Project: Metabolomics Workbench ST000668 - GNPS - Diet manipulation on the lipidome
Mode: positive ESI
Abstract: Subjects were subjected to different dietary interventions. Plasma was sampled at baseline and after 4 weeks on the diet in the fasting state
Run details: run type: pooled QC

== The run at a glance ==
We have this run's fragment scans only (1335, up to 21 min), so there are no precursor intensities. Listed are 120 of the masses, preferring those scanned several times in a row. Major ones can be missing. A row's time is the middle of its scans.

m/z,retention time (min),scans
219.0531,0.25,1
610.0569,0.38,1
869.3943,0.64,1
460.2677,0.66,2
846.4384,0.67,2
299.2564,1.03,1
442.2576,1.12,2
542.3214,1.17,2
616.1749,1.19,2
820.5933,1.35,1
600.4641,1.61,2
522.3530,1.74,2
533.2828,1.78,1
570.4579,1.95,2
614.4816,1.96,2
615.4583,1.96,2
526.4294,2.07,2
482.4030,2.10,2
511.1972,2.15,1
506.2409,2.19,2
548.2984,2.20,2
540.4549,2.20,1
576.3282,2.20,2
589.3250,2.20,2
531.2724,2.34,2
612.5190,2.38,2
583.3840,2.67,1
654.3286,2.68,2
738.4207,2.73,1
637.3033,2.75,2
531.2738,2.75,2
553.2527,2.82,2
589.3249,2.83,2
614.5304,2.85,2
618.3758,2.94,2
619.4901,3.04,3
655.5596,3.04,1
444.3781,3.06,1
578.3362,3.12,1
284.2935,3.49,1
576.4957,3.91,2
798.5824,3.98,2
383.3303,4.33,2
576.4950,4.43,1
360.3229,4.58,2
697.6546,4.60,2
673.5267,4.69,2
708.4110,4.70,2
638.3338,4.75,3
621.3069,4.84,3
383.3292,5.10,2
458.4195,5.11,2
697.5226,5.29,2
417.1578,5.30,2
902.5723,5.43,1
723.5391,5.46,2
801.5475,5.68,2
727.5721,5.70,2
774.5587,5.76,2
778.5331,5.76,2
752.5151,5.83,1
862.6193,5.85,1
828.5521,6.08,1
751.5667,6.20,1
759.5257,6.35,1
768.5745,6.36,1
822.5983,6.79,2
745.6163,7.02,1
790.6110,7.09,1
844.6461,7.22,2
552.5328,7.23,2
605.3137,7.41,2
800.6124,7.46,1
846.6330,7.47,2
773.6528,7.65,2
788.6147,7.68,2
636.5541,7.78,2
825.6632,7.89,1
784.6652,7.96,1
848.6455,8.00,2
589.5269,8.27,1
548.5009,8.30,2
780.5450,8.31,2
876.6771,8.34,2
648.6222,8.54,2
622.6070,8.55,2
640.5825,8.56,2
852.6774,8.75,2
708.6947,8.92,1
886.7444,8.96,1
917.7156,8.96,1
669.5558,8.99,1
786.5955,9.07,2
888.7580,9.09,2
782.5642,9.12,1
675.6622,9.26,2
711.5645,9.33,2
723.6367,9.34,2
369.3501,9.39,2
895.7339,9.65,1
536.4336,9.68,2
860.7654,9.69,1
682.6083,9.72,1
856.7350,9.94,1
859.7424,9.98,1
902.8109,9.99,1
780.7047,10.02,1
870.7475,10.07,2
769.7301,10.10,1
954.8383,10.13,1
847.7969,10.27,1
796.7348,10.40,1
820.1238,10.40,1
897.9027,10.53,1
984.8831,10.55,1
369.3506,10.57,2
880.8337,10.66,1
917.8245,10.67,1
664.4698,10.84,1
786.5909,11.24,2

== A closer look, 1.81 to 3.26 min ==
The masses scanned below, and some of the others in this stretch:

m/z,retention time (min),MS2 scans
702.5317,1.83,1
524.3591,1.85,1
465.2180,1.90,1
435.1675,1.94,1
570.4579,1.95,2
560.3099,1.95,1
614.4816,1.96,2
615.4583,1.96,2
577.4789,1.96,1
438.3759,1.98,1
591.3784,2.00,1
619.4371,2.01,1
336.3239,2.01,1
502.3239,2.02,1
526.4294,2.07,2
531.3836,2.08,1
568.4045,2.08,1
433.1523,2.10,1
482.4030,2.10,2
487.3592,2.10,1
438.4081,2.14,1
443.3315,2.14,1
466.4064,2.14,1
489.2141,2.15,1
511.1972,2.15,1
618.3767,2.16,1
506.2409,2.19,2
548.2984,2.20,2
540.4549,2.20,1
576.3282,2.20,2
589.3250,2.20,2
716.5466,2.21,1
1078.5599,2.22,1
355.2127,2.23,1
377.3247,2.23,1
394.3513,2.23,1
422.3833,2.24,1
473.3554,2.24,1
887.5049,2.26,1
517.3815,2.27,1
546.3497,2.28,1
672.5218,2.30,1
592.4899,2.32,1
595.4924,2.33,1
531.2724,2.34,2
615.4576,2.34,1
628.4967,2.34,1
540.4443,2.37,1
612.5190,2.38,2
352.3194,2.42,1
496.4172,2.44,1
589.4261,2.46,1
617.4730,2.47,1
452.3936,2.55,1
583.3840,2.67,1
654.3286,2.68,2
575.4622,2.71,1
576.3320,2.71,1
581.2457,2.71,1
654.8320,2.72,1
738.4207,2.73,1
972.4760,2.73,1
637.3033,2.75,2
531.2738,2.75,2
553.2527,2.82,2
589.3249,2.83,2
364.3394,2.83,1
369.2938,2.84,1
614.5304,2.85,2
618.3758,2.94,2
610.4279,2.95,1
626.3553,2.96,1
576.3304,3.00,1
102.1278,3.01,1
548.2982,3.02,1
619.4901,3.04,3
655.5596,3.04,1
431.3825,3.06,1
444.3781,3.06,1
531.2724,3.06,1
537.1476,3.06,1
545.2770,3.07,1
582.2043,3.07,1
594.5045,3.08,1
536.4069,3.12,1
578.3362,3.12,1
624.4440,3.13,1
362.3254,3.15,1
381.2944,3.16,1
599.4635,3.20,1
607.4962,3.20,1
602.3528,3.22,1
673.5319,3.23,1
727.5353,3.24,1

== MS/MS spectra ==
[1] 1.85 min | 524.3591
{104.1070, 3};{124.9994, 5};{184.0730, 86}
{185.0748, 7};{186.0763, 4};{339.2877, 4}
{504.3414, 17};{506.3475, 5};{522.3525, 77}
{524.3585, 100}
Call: The ion is C26H53NO7P+. The selected precursor is its M+2 isotope peak.

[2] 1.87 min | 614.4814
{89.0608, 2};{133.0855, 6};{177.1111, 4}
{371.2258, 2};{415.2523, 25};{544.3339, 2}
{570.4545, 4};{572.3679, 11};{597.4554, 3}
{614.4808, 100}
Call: C31H68NO10+; most likely C31H64O10 as [M+NH4]+. No structure assigned.
Ranked candidates for C31H64O10 [M+NH4]+:
CCCCCCCCCCCCCOCCOCCOCCOCCOCCOCCOCCOCCOCCO, p=5%
CCCCCCCC(CCCCC)OCCOCCOCCOCCOCCOCCOCCOCCOCCO, p=5%
CCCCCCCCCCCC(C)OCCOCCOCCOCCOCCOCCOCCOCCOCCO (in silico), p=3%
other, p=87%
Peak assignments:
614.4808 C31H68NO10+ precursor
597.4554 C31H65O10+
415.2523 C18H39O10+
371.2258 C16H35O9+
177.1111 C8H17O4+
133.0855 C6H13O3+

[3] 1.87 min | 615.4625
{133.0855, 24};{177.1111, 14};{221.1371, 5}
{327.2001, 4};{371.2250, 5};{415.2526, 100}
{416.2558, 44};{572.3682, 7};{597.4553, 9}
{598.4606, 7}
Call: Ranked ion formulas (unconfirmed): C35H67O6S+, score 0.13. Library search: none.

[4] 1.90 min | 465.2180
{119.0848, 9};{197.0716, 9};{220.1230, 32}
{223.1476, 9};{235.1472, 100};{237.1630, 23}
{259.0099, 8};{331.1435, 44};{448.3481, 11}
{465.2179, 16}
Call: Fragments with one fitting formula: 119.0848 C9H11+. Ranked ion formulas (unconfirmed): C27H33N2O3S+, score 0.34. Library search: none.

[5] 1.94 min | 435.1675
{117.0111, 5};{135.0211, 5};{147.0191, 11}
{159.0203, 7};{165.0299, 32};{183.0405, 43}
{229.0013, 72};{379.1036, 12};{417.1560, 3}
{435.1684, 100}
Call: C19H33O7P2+; most likely C19H32O7P2 as [M+H]+. No structure assigned. Likely class: Benzene and substituted derivatives.
Ranked candidates for C19H32O7P2 [M+H]+:
CC(C)(C)c1ccc(OP2OCC(CO)(COP(O)O)CO2)c(C(C)(C)C)c1 (in silico), p=20%
other, p=80%
Peak assignments:
435.1684 C19H33O7P2+ precursor
229.0013 C5H11O6P2+
165.0299 C5H10O4P+
159.0203 C6H8O3P+
135.0211 C4H8O3P+

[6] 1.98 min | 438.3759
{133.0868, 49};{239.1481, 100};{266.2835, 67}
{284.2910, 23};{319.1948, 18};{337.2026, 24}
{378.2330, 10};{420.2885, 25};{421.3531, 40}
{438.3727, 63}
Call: C23H52NO6+; most likely C23H48O6 as [M+NH4]+. No structure assigned. A better scan would help confirm this.
Ranked candidates for C23H48O6 [M+NH4]+:
2-[2-[2-[2-(2-tridecoxyethoxy)ethoxy]ethoxy]ethoxy]ethanol, CCCCCCCCCCCCCOCCOCCOCCOCCOCCO, p=12%
CCCCCCCCCCCC(C)OCCOCCOCCOCCOCCO (in silico), p=4%
other, p=84%
Peak assignments:
421.3531 C23H49O6+
239.1481 C10H23O6+

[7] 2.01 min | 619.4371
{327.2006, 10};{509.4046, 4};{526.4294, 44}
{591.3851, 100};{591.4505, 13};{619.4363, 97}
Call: Comes out with scan 2, and the two masses fit one molecule, C31H64O10, as [M+NH4]+ there and [M+Na]+ here. So this ion is probably C31H64NaO10+.

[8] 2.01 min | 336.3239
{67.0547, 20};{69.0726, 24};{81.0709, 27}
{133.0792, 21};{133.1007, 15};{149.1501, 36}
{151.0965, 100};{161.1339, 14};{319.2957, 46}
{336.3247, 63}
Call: Fragments with one fitting formula: 133.1007 C10H13+, 67.0547 C5H7+. No confident formula. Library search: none.

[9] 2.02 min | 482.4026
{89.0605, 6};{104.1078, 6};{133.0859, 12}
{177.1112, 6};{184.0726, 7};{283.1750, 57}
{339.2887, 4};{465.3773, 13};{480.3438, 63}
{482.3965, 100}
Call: Precursor loses NH3 to 465.3773. Fragments with one fitting formula: 104.1078 C5H14NO+, 89.0605 C4H9O2+. No confident formula. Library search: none.

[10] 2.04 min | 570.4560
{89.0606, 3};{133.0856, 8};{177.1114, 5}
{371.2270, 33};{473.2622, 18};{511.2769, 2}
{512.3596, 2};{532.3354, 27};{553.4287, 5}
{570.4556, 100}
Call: C29H64NO9+; most likely C29H60O9 as [M+NH4]+. No structure assigned. Likely class: Organooxygen compounds.
Ranked candidates for C29H60O9 [M+NH4]+:
CCCCCCCCCCCCCOCCOCCOCCOCCOCCOCCOCCOCCO, p=25%
CCCCCCCCCCCC(C)OCCOCCOCCOCCOCCOCCOCCOCCO, p=8%
CC(C)CCCCCCCCCCOCCOCCOCCOCCOCCOCCOCCOCCO, p=4%
other, p=63%
Peak assignments:
570.4556 C29H64NO9+ precursor
553.4287 C29H61O9+
371.2270 C16H35O9+
177.1114 C8H17O4+
133.0856 C6H13O3+
89.0606 C4H9O2+

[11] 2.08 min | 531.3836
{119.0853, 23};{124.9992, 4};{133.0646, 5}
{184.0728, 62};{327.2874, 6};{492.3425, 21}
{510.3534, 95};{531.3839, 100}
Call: Fragments with one fitting formula: 119.0853 C9H11+. Ranked ion formulas (unconfirmed): C27H56NaO8+, score 0.10. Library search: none.

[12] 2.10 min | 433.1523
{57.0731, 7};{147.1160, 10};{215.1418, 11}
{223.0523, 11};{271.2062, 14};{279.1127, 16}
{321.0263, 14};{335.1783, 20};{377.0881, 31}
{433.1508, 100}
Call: Precursor loses H3PO4 to 335.1783. Fragments with one fitting formula: 147.1160 C11H15+. No confident formula. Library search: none.

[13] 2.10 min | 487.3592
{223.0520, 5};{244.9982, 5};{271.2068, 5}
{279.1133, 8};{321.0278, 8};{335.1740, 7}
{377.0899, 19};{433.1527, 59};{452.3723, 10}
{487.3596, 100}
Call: The ion is C25H52NaO7+. This ion alone may not settle the call.

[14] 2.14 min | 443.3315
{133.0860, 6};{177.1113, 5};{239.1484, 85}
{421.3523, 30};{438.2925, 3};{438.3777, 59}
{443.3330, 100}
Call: Tentative composition C23H48NaO6+. This ion alone may not settle the call.

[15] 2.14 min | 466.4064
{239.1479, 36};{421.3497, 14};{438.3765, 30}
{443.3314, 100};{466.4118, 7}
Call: Precursor loses C2H4 to 438.3765, C2H7N to 421.3497. No confident formula. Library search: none.

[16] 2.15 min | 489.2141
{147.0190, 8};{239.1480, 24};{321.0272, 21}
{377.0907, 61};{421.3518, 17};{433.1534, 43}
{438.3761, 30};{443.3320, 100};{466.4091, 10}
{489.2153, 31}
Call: Tentative composition C23H39O7P2+. This ion alone may not settle the call.

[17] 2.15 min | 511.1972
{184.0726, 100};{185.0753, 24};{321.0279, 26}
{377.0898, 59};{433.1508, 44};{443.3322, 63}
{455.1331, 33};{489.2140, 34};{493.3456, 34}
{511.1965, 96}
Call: Precursor loses C6H6 to 433.1508. No confident formula. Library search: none.

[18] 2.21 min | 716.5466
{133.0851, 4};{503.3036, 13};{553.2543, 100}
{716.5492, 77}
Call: C36H78NO12+; most likely C36H74O12 as [M+NH4]+. No structure assigned. Much of the strong signal is not assigned to this ion.

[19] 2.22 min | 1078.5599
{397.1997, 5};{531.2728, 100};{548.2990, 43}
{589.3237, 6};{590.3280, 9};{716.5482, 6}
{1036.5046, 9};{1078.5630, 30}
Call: Tentative composition C66H80NO12+. This ion alone may not settle the call. Much of the strong signal is not assigned to this ion.

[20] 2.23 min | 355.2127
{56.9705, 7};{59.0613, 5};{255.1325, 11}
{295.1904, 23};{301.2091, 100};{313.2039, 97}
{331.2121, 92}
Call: Precursor loses C2H2O to 313.2039. Fragments with one fitting formula: 59.0613 C2H7N2+. No confident formula. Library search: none.

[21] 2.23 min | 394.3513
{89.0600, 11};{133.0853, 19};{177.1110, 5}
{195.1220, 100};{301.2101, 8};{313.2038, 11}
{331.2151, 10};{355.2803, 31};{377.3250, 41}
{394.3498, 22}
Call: C21H48NO5+; most likely C21H44O5 as [M+NH4]+. No structure assigned. Likely class: Organooxygen compounds.
Ranked candidates for C21H44O5 [M+NH4]+:
2-[2-[2-(2-tridecoxyethoxy)ethoxy]ethoxy]ethanol, CCCCCCCCCCCCCOCCOCCOCCOCCO, p=17%
other, p=83%
Peak assignments:
394.3498 C21H48NO5+ precursor
377.3250 C21H45O5+
195.1220 C8H19O5+

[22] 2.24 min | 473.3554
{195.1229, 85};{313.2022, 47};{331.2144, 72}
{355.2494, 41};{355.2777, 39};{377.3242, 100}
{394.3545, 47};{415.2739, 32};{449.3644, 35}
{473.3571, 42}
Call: Ranked ion formulas (unconfirmed): C25H49N2O6+, score 0.08. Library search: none.

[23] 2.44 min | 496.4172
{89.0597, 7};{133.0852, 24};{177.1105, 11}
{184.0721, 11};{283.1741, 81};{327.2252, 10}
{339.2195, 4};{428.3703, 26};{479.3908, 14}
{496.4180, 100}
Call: The ion is C26H58NO7+. Likely class: Organooxygen compounds.
Peak assignments:
496.4180 C26H58NO7+ precursor
479.3908 C26H55O7+
428.3703 C25H50NO4+
283.1741 C12H27O7+

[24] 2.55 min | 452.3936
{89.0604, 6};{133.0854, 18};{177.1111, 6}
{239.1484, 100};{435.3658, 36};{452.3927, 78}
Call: C24H54NO6+; most likely C24H50O6 as [M+NH4]+. No structure assigned. Likely class: Organooxygen compounds.
Ranked candidates for C24H50O6 [M+NH4]+:
CCCCCCCCCCCCCCOCCOCCOCCOCCOCCO, p=43%
CCCCCCCCCCCCC(C)OCCOCCOCCOCCOCCO (in silico), p=5%
other, p=52%
Peak assignments:
452.3927 C24H54NO6+ precursor
435.3658 C24H51O6+
239.1484 C10H23O6+

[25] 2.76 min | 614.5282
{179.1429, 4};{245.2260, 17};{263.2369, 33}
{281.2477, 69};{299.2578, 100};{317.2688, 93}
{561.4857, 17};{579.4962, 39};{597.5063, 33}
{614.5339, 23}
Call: The ion is C36H72NO6+.
Peak assignments:
614.5339 C36H72NO6+ precursor
597.5063 C36H69O6+
579.4962 C36H67O5+
561.4857 C36H65O4+
317.2688 C18H37O4+
299.2578 C18H35O3+
281.2477 C18H33O2+
263.2369 C18H31O+
245.2260 C18H29+

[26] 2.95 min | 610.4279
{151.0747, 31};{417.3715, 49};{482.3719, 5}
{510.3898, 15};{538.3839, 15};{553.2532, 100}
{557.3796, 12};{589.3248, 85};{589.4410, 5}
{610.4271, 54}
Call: C34H60NO8+; most likely C34H56O8 as [M+NH4]+. No structure assigned. Much of the strong signal is not assigned to this ion.

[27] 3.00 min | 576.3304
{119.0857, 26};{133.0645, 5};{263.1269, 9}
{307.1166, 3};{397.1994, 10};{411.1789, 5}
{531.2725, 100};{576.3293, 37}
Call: Precursor loses C2H7N to 531.2725. Fragments with one fitting formula: 119.0857 C9H11+. Ranked ion formulas (unconfirmed): C35H46NO6+, score 0.19. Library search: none.

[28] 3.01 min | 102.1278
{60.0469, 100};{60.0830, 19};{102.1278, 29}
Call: Tentative composition C6H16N+. Much of the strong signal is not assigned to this ion.

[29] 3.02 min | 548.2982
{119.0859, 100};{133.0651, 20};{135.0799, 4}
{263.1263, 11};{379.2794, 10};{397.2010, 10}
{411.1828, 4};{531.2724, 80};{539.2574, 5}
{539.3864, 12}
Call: C33H42NO6+; most likely C33H38O6 as [M+NH4]+. No structure assigned.
Peak assignments:
531.2724 C33H39O6+
397.2010 C24H29O5+
263.1263 C15H19O4+
133.0651 C9H9O+
119.0859 C9H11+

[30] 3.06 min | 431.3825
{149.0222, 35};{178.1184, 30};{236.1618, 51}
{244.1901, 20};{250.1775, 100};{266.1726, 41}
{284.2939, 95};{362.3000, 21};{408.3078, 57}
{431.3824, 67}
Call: No confident formula. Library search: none.

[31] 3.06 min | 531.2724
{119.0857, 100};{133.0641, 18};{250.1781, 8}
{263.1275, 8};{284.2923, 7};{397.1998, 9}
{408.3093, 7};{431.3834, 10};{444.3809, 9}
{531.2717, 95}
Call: Elutes with scan 29, and the two masses fit one molecule, C33H38O6, as [M+NH4]+ there and [M+H]+ here. So this ion is probably C33H39O6+.
Peak assignments:
531.2717 C33H39O6+ precursor
397.1998 C24H29O5+
263.1275 C15H19O4+
133.0641 C9H9O+
119.0857 C9H11+

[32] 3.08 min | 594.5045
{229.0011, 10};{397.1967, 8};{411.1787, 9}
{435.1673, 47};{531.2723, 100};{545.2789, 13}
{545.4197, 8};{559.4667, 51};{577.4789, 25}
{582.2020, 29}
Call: Tentative composition C36H68NO5+. A better scan would help confirm this. Much of the strong signal is not assigned to this ion.

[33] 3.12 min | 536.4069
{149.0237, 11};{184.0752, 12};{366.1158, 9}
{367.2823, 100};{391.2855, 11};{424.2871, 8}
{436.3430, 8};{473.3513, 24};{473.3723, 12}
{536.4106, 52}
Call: Tentative composition C28H59NO6P+. This spectrum alone may not be enough to confirm it.
Peak assignments:
536.4106 C28H59NO6P+ precursor
473.3723 C27H54O4P+
149.0237 C8H5O3+

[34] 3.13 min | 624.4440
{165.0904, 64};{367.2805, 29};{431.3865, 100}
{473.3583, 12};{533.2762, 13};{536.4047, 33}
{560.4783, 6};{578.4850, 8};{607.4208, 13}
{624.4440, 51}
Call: C35H62NO8+; most likely C35H58O8 as [M+NH4]+. No structure assigned. Likely class: Prenol lipids.
Ranked candidates for C35H58O8 [M+NH4]+:
Cc1c(C)c2c(c(C)c1OC1OC(C(=O)O)C(O)C(O)C1O)CCC(C)(CCCC(C)CCCC(C)CCCC(C)C)O2 (in silico), p=23%
other, p=77%
Peak assignments:
624.4440 C35H62NO8+ precursor
607.4208 C35H59O8+
536.4047 C32H56O6+•
431.3865 C29H51O2+
165.0904 C10H13O2+

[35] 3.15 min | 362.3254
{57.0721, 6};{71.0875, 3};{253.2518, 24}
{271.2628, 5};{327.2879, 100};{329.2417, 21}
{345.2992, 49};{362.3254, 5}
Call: Probably MG 17:0, C20H40O4, as [M+NH4]+.
Peak assignments:
362.3254 C20H44NO4+ precursor
345.2992 C20H41O4+
327.2879 C20H39O3+
271.2628 C17H35O2+
253.2518 C17H33O+

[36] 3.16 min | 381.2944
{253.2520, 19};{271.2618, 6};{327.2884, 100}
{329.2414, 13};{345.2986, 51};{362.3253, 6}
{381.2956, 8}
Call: Tentatively the lipid MG 18:0 (C21H42O4, [M+Na]+).
Peak assignments:
381.2956 C21H42NaO4+ precursor
345.2986 C20H41O4+
327.2884 C20H39O3+
271.2618 C17H35O2+
253.2520 C17H33O+

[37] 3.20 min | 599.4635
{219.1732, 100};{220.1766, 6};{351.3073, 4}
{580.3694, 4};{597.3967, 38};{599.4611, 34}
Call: Tentative composition C36H64NaO5+.
Peak assignments:
599.4611 C36H64NaO5+ precursor
219.1732 C15H23O+

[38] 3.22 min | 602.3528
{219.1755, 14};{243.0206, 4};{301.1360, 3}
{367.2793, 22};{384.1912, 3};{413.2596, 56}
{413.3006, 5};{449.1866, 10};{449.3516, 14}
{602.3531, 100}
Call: Likely Cn1c(=O)n(Cc2cc(C(C)(C)C)c(O)c(C(C)(C)C)c2)c(=O)n(Cc2cc(C(C)(C)C)c(O)c(C(C)(C)C)c2)c1=O (C34H49N3O5, [M+Na]+). A better scan would help confirm this.
Ranked candidates for C34H49N3O5 [M+Na]+:
Cn1c(=O)n(Cc2cc(C(C)(C)C)c(O)c(C(C)(C)C)c2)c(=O)n(Cc2cc(C(C)(C)C)c(O)c(C(C)(C)C)c2)c1=O, p=72%
other, p=28%
Peak assignments:
602.3531 C34H49N3NaO5+ precursor
413.2596 C28H33N2O+
219.1755 C15H23O+ from *Cc1cc(C(C)(C)C)c(O)c(C(C)(C)C)c1

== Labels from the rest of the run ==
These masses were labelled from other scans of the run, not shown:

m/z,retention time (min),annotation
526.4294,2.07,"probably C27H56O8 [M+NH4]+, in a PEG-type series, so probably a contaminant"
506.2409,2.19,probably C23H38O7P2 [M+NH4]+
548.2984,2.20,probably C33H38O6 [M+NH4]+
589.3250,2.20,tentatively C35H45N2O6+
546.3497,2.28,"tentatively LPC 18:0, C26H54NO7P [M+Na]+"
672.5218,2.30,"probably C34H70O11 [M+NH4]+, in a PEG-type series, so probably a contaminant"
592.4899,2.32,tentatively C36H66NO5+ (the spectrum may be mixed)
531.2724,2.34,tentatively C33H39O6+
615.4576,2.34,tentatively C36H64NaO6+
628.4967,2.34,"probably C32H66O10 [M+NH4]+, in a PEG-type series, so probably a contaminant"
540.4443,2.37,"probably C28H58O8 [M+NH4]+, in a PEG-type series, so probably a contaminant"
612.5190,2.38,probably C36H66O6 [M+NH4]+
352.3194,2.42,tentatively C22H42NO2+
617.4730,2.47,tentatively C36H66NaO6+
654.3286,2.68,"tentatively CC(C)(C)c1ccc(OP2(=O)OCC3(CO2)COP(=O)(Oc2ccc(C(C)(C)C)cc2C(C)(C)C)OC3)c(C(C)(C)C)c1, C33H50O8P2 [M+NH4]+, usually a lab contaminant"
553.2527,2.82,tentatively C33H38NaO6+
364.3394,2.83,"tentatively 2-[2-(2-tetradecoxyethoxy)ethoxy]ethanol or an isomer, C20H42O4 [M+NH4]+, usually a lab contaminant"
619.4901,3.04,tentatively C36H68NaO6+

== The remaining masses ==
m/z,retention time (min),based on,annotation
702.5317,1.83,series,"likely a PEG-type polymer or detergent, in a series with steps of C2H4O"
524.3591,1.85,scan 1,perhaps an isotope peak of C26H53NO7P+
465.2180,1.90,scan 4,unassigned
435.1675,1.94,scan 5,probably C19H32O7P2 [M+H]+
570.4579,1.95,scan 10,"probably C29H60O9 [M+NH4]+, in a PEG-type series, so probably a contaminant"
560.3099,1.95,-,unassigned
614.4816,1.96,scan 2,"probably C31H64O10 [M+NH4]+, in a PEG-type series, so probably a contaminant"
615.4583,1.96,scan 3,unassigned
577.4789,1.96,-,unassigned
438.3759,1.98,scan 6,"probably C23H48O6 [M+NH4]+, in a PEG-type series, so probably a contaminant"
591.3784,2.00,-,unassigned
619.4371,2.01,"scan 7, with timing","probably [M+Na]+ of the molecule that gives 614.4816 (C31H64O10), in a PEG-type series, so probably a contaminant"
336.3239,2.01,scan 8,unassigned
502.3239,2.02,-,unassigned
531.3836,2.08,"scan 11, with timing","probably [M+Na]+ of the molecule that gives 526.4294 (C27H56O8), in a PEG-type series, so probably a contaminant"
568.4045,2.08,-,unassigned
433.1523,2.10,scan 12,unassigned
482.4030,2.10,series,"likely a PEG-type polymer or detergent, in a series with steps of C2H4O"
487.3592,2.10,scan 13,probably C25H52NaO7+
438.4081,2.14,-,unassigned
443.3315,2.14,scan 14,tentatively C23H48NaO6+
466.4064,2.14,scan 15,unassigned
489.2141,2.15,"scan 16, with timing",probably [M+H]+ of the molecule that gives 506.2409 (C23H38O7P2)
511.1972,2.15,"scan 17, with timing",probably [M+Na]+ of the molecule that gives 506.2409 (C23H38O7P2)
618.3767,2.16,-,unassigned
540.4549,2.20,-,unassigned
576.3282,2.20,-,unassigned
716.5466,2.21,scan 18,"probably C36H74O12 [M+NH4]+ (the spectrum may be mixed), in a PEG-type series, so probably a contaminant"
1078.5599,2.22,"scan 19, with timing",probably [2M+NH4]+ of the molecule that gives 548.2984 (C33H38O6)
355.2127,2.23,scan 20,unassigned
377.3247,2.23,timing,"probably [M+H]+ of the molecule that gives 394.3513 (C21H44O5), in a PEG-type series, so probably a contaminant"
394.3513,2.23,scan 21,"probably C21H44O5 [M+NH4]+, in a PEG-type series, so probably a contaminant"
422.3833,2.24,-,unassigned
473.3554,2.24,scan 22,unassigned
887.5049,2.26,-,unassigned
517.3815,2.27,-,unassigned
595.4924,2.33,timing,probably [M+H]+ of the molecule that gives 612.5190 (C36H66O6)
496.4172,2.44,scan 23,"C26H58NO7+, in a PEG-type series, so probably a contaminant"
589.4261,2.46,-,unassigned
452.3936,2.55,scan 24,"probably C24H50O6 [M+NH4]+, in a PEG-type series, so probably a contaminant"
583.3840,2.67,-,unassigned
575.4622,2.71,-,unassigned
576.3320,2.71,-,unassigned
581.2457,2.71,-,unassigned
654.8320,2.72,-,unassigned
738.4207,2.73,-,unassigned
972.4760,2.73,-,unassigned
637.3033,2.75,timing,"probably [M+H]+ of the molecule that gives 654.3286 (C33H50O8P2), usually a lab contaminant"
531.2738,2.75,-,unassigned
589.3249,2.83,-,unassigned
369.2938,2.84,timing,"probably [M+Na]+ of the molecule that gives 364.3394 (tentatively 2-[2-(2-tetradecoxyethoxy)ethoxy]ethanol or an isomer), usually a lab contaminant"
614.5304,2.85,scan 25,C36H72NO6+
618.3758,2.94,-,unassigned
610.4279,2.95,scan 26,probably C34H56O8 [M+NH4]+ (the spectrum may be mixed)
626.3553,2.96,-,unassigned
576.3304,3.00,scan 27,unassigned
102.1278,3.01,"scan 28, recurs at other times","tentatively C6H16N+ (the spectrum may be mixed) (perhaps background, or a peak's tail)"
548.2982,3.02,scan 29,probably C33H38O6 [M+NH4]+
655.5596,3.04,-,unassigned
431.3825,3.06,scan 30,unassigned
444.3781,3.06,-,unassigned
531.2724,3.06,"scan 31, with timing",probably [M+H]+ of the molecule that gives 548.2982 (C33H38O6)
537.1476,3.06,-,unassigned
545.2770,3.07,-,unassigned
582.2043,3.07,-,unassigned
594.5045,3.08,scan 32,tentatively C36H68NO5+ (the spectrum may be mixed)
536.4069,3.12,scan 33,tentatively C28H59NO6P+
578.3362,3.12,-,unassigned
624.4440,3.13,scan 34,probably C35H58O8 [M+NH4]+
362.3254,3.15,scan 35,"likely MG 17:0, C20H40O4 [M+NH4]+"
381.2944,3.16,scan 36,"tentatively MG 18:0, C21H42O4 [M+Na]+"
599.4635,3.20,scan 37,tentatively C36H64NaO5+
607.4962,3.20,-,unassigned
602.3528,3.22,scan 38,"likely Cn1c(=O)n(Cc2cc(C(C)(C)C)c(O)c(C(C)(C)C)c2)c(=O)n(Cc2cc(C(C)(C)C)c(O)c(C(C)(C)C)c2)c1=O, C34H49N3O5 [M+Na]+, usually a lab contaminant"
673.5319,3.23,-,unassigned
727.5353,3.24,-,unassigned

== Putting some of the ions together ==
- At 1.96 min, 2 masses probably come from one molecule, C31H64O10, in a PEG-type series, so probably a contaminant: 614.4816 [M+NH4]+ and 619.4371 [M+Na]+.
- At 2.07 min, 2 masses probably come from one molecule, C27H56O8, in a PEG-type series, so probably a contaminant: 526.4294 [M+NH4]+ and 531.3836 [M+Na]+.
- At 2.19 min, 3 masses probably come from one molecule, C23H38O7P2: 506.2409 [M+NH4]+, 489.2141 [M+H]+ and 511.1972 [M+Na]+.
- At 2.20 min, 2 masses probably come from one molecule, C33H38O6: 548.2984 [M+NH4]+ and 1078.5599 [2M+NH4]+.
- At 2.23 min, 2 masses probably come from one molecule, C21H44O5, in a PEG-type series, so probably a contaminant: 394.3513 [M+NH4]+ and 377.3247 [M+H]+.
- At 2.38 min, 2 masses probably come from one molecule, C36H66O6: 612.5190 [M+NH4]+ and 595.4924 [M+H]+.
- At 2.68 min, 2 masses probably come from one molecule, tentatively CC(C)(C)c1ccc(OP2(=O)OCC3(CO2)COP(=O)(Oc2ccc(C(C)(C)C)cc2C(C)(C)C)OC3)c(C(C)(C)C)c1 (C33H50O8P2), usually a lab contaminant: 654.3286 [M+NH4]+ and 637.3033 [M+H]+.
- At 2.83 min, 2 masses probably come from one molecule, tentatively 2-[2-(2-tetradecoxyethoxy)ethoxy]ethanol or an isomer (C20H42O4), usually a lab contaminant: 364.3394 [M+NH4]+ and 369.2938 [M+Na]+.
- At 3.02 min, 2 masses probably come from one molecule, C33H38O6: 548.2982 [M+NH4]+ and 531.2724 [M+H]+.